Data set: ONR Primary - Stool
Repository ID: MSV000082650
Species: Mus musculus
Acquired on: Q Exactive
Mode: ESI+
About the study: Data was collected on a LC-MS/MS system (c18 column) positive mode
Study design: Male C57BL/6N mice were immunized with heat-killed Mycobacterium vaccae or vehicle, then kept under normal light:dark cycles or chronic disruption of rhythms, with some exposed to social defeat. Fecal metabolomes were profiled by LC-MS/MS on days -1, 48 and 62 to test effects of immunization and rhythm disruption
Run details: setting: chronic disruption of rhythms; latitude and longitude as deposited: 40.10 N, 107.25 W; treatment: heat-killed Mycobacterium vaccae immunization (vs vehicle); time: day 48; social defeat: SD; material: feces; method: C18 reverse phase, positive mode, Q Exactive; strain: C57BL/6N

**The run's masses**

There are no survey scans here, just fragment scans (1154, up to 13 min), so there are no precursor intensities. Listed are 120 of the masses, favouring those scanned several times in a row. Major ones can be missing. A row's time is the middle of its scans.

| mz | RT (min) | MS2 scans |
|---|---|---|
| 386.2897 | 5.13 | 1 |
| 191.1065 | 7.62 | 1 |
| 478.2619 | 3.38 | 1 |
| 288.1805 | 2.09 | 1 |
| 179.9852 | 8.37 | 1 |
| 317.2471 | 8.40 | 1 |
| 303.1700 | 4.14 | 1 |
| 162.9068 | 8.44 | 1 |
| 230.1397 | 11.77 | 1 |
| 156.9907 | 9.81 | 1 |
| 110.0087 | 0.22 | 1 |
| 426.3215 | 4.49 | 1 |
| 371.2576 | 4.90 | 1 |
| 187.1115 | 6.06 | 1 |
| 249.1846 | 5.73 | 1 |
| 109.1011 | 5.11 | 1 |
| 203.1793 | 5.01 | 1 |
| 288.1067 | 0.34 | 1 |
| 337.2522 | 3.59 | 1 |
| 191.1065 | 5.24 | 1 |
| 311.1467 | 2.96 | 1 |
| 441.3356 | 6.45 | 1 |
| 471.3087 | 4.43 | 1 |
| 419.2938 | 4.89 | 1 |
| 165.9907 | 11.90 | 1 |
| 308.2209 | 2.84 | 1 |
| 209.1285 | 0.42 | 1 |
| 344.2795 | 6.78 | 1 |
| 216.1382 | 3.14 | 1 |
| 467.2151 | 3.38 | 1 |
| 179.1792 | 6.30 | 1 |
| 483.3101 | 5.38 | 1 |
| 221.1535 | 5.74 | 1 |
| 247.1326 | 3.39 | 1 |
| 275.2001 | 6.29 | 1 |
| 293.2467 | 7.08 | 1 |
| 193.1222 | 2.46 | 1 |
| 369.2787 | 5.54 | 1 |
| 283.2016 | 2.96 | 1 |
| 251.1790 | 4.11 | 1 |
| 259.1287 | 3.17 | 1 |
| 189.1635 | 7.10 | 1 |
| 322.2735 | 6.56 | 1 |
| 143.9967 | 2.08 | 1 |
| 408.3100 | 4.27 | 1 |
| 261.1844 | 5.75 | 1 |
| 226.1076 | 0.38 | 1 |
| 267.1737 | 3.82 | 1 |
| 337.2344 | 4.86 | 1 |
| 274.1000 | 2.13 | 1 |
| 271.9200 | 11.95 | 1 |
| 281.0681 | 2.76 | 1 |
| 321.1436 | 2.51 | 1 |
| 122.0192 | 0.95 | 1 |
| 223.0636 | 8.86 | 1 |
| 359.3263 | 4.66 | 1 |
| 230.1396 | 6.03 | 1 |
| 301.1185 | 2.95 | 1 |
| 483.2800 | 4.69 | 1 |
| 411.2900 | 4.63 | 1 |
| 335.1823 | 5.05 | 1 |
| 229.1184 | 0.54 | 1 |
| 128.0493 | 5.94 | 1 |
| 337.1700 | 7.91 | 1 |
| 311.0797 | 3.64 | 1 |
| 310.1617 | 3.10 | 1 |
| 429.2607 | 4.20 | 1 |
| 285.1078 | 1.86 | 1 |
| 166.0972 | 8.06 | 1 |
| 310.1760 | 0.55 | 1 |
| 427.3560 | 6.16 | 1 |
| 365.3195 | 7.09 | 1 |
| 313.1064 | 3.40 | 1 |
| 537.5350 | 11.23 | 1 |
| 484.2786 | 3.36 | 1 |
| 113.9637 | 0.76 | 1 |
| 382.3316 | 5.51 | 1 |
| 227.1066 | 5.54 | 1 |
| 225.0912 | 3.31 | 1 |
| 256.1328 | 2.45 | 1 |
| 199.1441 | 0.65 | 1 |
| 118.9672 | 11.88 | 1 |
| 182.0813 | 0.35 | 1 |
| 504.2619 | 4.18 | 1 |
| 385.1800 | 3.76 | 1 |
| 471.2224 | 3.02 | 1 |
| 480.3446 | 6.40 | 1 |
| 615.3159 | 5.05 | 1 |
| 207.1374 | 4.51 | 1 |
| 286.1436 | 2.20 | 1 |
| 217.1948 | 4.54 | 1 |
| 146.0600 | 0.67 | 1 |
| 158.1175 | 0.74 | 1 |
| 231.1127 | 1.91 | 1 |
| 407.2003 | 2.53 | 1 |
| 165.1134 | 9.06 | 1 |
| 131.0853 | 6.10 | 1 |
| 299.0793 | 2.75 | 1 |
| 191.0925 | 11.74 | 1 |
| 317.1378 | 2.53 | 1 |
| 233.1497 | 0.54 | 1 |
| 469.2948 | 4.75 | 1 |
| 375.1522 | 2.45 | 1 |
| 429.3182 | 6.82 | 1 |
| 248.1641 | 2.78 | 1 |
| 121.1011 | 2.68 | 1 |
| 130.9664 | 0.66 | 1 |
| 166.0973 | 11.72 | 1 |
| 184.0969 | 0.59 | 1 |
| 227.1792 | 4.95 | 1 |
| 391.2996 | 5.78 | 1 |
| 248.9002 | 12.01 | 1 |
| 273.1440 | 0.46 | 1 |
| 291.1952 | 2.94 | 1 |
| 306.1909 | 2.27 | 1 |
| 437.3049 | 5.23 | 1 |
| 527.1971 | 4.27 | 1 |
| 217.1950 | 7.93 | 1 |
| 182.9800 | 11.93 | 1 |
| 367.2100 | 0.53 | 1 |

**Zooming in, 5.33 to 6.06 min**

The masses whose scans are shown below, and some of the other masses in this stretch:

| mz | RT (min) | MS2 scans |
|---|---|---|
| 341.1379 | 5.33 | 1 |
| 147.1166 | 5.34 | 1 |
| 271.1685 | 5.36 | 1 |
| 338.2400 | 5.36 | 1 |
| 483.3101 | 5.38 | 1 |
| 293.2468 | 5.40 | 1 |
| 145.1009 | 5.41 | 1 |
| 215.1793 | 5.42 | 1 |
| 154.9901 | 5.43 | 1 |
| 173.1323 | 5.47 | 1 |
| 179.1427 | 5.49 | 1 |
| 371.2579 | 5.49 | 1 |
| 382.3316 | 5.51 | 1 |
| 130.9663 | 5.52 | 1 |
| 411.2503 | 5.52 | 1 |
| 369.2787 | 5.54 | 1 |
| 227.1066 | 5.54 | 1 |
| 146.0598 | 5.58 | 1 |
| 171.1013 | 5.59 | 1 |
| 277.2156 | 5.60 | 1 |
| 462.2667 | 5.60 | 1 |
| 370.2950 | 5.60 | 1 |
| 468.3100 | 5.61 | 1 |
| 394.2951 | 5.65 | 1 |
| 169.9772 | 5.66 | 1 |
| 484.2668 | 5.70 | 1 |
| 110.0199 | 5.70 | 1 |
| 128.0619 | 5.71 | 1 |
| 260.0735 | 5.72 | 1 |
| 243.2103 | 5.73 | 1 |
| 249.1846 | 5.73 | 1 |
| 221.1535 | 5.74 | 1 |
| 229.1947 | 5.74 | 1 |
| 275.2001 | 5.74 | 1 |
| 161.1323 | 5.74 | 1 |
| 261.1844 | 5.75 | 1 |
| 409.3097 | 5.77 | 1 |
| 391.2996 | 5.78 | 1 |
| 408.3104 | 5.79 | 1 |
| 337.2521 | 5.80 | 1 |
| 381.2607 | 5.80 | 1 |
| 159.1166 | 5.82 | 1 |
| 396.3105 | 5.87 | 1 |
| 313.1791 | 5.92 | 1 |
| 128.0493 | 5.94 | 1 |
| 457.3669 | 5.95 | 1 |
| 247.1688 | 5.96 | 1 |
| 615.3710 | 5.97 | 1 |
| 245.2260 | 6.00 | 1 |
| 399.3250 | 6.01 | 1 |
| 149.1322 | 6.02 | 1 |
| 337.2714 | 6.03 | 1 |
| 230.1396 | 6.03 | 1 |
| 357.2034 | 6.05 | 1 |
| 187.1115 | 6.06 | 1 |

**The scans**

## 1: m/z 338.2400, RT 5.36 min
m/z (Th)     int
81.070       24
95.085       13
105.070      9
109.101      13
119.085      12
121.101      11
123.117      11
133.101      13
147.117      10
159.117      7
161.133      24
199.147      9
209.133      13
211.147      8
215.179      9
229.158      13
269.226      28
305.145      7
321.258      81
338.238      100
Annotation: Low-mass fragments fit 133.101 C10H13+, 119.085 C9H11+, 109.101 C8H13+, 95.085 C7H11+, 81.070 C6H9+. No confident formula. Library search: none.

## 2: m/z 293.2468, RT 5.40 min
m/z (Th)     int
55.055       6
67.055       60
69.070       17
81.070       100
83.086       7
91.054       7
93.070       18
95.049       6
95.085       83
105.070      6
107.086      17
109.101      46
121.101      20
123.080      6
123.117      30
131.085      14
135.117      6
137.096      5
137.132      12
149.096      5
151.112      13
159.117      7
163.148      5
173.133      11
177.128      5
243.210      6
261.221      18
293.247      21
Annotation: Precursor loses CH4O to 261.221. A weak lead: FA 18:3 methyl ester, C19H32O2, [M+H]+. Estimated probability 0.84.

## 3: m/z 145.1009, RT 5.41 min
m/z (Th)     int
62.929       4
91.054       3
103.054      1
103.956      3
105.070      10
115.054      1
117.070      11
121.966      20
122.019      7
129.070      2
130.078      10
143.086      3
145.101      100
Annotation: Precursor loses C2H4 to 117.070. The ion is C11H13+.

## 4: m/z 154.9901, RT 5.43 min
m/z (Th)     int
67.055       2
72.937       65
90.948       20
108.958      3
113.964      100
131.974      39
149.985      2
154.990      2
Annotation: Reads as inorganic or metal-containing ion. Estimated probability 0.80.

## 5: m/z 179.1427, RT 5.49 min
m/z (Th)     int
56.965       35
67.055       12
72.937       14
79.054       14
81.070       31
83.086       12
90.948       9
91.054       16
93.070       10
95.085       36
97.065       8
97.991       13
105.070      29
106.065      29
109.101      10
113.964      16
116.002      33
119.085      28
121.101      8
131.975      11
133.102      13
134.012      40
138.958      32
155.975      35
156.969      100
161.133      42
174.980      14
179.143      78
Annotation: Precursor loses H2O to 161.133, C2H6O to 133.102. The ion is C12H19O+. Some main peaks are unassigned, so the spectrum may be mixed.

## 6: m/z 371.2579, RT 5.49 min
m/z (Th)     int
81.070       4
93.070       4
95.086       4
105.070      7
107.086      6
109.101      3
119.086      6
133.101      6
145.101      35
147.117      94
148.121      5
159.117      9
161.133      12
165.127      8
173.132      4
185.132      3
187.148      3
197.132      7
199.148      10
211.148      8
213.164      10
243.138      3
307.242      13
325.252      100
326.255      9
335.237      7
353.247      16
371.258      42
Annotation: The ion is C24H35O3+. Estimated probability 1.00. Likely class: Steroids and steroid derivatives.

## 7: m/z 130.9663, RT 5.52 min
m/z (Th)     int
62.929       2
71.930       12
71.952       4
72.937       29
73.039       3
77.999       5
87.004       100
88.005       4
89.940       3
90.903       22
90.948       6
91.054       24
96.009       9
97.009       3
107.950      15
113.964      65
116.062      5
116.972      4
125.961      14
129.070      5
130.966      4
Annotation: Reads as inorganic or metal-containing ion. Estimated probability 0.80.

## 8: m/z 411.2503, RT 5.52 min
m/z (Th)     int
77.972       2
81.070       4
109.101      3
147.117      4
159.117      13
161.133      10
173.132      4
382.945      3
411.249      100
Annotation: Ion formula probably C24H36NaO4+. Estimated probability 0.57.
Candidates for C24H36O4 [M+Na]+, with the chance of each:
- CC(=O)OCC(=O)C1C(C)CC2C3CC=C4CC(O)CCC4(C)C3CCC21C, p=0.17
- CCOC(=O)CC(=O)C1CCC2C3CC=C4CC(O)CCC4(C)C3CCC12C, p=0.03
- other, p=0.80

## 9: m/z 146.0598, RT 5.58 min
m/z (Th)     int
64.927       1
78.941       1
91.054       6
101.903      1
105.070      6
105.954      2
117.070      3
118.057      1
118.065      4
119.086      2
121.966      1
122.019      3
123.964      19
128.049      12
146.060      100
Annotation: Precursor loses H2O to 128.049, CO to 118.065. The ion is C9H8NO+.

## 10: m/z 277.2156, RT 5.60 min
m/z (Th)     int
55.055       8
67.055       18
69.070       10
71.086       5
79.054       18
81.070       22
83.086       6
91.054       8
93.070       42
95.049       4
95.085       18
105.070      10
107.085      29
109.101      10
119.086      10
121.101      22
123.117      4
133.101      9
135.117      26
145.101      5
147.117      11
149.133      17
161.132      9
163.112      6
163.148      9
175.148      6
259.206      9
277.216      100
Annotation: The ion is C18H29O2+. Estimated probability 1.00.

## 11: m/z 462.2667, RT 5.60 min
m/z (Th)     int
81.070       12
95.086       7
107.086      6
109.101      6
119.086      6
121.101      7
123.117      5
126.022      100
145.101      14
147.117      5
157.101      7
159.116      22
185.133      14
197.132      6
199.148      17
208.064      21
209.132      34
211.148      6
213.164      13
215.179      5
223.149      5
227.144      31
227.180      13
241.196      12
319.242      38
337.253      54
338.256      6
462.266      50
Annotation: Ion formula probably C26H40NO4S+. Estimated probability 0.64.

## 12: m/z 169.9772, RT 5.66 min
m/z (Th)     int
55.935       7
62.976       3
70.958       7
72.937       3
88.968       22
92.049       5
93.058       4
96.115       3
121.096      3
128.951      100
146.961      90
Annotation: Reads as inorganic or metal-containing ion. Estimated probability 0.80.

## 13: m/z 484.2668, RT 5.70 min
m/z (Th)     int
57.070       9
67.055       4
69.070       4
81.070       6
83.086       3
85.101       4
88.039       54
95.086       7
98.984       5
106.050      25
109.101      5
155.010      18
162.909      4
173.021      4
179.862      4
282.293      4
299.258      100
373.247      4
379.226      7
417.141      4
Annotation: A weak lead: LPS 15:0, C21H42NO9P, [M+H]+. Estimated probability 0.64.

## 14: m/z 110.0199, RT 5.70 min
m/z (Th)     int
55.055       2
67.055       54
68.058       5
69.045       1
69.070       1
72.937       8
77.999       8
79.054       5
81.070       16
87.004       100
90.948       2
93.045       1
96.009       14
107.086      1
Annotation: Reads as inorganic or metal-containing ion. A better scan would help confirm this. Estimated probability 0.90.

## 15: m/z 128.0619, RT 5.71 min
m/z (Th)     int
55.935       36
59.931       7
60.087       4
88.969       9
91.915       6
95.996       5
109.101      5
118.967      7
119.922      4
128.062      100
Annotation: Reads as inorganic or metal-containing ion. Estimated probability 0.80.

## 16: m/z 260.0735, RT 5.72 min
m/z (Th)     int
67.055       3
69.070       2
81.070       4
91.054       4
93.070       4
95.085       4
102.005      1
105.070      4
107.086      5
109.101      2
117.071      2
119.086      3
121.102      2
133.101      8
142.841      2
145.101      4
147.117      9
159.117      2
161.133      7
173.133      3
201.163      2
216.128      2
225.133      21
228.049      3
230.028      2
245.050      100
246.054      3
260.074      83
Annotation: Ion C14H14NO2S+, likely [M+H]+ of C14H13NO2S; structure open. A better scan would help confirm this. Estimated probability 0.76.

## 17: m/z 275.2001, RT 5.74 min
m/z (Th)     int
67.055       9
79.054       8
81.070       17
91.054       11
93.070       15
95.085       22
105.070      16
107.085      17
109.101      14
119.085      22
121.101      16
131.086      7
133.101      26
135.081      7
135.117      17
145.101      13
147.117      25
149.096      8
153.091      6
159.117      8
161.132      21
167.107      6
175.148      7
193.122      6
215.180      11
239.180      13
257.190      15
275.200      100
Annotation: The ion is C18H27O2+. Estimated probability 1.00. Likely class: Fatty Acyls.

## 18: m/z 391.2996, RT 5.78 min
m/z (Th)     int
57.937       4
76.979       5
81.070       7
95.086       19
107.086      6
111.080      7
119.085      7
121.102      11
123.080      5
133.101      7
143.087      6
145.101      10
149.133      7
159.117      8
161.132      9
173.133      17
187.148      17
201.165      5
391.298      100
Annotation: Ion formula probably C28H39O+. Estimated probability 0.72.

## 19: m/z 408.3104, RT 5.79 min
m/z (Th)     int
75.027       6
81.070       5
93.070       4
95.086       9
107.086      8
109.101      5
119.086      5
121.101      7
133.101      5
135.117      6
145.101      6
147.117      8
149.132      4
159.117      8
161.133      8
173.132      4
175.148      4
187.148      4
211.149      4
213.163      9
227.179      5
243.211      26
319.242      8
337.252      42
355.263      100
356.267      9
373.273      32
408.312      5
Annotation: Precursor loses H2O + NH3 to 373.273. Tentatively 7alpha-hydroxy-3-oxo-5beta-cholan-24-oate, CC(CCC(=O)O)C1CCC2C3C(O)CC4CC(=O)CCC4(C)C3CCC12C or a related isomer (C24H38O4, [M+NH4]+). Estimated probability 0.67. Likely class: Steroids and steroid derivatives.

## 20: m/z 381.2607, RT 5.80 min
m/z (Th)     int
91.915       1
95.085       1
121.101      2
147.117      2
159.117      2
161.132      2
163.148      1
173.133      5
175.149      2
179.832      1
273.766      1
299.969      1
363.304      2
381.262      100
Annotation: Ion formula probably C20H38NaO5+. A better scan would help confirm this. Estimated probability 0.69.

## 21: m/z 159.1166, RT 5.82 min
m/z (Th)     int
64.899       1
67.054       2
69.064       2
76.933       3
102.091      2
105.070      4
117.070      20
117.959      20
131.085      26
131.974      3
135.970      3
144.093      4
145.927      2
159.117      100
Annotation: The ion is C12H15+. Estimated probability 1.00.

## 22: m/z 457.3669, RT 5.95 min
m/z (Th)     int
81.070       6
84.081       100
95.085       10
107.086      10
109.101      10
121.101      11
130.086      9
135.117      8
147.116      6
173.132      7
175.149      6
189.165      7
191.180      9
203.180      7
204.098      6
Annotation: Low-mass fragments fit 121.101 C9H13+, 109.101 C8H13+, 107.086 C8H11+, 95.085 C7H11+, 84.081 C5H10N+. Often a marker: 84.081 (lysine or pipecolate immonium); isomers are possible. No confident formula. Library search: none.

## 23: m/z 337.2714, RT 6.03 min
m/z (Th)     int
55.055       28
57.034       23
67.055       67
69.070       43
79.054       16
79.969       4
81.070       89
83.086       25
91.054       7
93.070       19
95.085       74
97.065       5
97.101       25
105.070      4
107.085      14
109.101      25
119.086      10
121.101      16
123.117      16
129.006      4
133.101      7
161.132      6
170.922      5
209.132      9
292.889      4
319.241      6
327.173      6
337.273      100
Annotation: A weak lead: MG 18:2, C21H38O4, [M+H-H2O]+. Estimated probability 0.50.

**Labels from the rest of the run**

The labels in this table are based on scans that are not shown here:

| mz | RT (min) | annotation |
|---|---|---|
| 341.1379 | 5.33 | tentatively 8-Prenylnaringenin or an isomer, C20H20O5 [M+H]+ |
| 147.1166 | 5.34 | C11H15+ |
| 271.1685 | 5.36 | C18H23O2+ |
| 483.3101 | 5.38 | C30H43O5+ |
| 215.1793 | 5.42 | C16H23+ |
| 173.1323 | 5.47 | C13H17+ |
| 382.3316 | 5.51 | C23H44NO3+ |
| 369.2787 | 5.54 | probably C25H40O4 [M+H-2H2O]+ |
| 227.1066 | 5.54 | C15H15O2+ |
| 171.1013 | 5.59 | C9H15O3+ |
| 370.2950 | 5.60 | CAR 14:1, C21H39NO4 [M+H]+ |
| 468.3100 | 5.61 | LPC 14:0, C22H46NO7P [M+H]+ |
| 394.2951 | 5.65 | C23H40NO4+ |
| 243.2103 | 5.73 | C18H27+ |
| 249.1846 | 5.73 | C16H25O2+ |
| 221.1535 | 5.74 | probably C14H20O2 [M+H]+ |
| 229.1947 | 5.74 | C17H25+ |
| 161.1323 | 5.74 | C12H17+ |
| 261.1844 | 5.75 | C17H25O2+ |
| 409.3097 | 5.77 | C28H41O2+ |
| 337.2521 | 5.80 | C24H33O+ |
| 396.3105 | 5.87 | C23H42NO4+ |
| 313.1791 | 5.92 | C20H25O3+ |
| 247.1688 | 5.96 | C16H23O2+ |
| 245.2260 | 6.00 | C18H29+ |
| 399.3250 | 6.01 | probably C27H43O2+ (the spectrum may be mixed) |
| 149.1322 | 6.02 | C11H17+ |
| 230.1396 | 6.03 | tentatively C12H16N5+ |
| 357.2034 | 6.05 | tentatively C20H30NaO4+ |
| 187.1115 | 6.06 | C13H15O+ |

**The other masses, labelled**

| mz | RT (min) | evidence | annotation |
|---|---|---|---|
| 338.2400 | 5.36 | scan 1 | unknown |
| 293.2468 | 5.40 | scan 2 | tentatively FA 18:3 methyl ester, C19H32O2 [M+H]+ |
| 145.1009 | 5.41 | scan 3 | probably C11H13+ |
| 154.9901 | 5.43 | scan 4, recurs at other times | probably an inorganic or metal-containing ion (perhaps background, or a peak's tail) |
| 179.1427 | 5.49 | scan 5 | probably C12H19O+ (the spectrum may be mixed) |
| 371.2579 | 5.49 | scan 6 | C24H35O3+ |
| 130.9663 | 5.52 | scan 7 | probably an inorganic or metal-containing ion |
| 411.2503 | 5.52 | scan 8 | tentatively C24H36NaO4+ |
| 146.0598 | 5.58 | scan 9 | probably C9H8NO+ |
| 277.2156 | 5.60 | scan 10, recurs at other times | C18H29O2+ (perhaps background, or a peak's tail) |
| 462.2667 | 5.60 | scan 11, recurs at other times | tentatively C26H40NO4S+ (perhaps background, or a peak's tail) |
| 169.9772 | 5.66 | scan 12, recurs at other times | probably an inorganic or metal-containing ion (perhaps background, or a peak's tail) |
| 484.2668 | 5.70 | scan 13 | tentatively LPS 15:0, C21H42NO9P [M+H]+ |
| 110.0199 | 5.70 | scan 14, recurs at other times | probably an inorganic or metal-containing ion (perhaps background, or a peak's tail) |
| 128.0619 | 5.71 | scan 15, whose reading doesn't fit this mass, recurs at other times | unknown (perhaps background, or a peak's tail) |
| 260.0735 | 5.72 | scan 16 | probably C14H13NO2S [M+H]+ |
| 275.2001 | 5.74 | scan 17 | C18H27O2+ |
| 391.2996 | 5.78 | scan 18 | tentatively C28H39O+ |
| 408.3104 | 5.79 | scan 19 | tentatively 7alpha-hydroxy-3-oxo-5beta-cholan-24-oate or an isomer, C24H38O4 [M+NH4]+ |
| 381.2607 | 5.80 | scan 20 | tentatively C20H38NaO5+ |
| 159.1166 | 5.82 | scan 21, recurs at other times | C12H15+ (perhaps background, or a peak's tail) |
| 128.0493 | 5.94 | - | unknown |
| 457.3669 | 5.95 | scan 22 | unknown |
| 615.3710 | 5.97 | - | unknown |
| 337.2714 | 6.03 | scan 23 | tentatively MG 18:2, C21H38O4 [M+H-H2O]+ |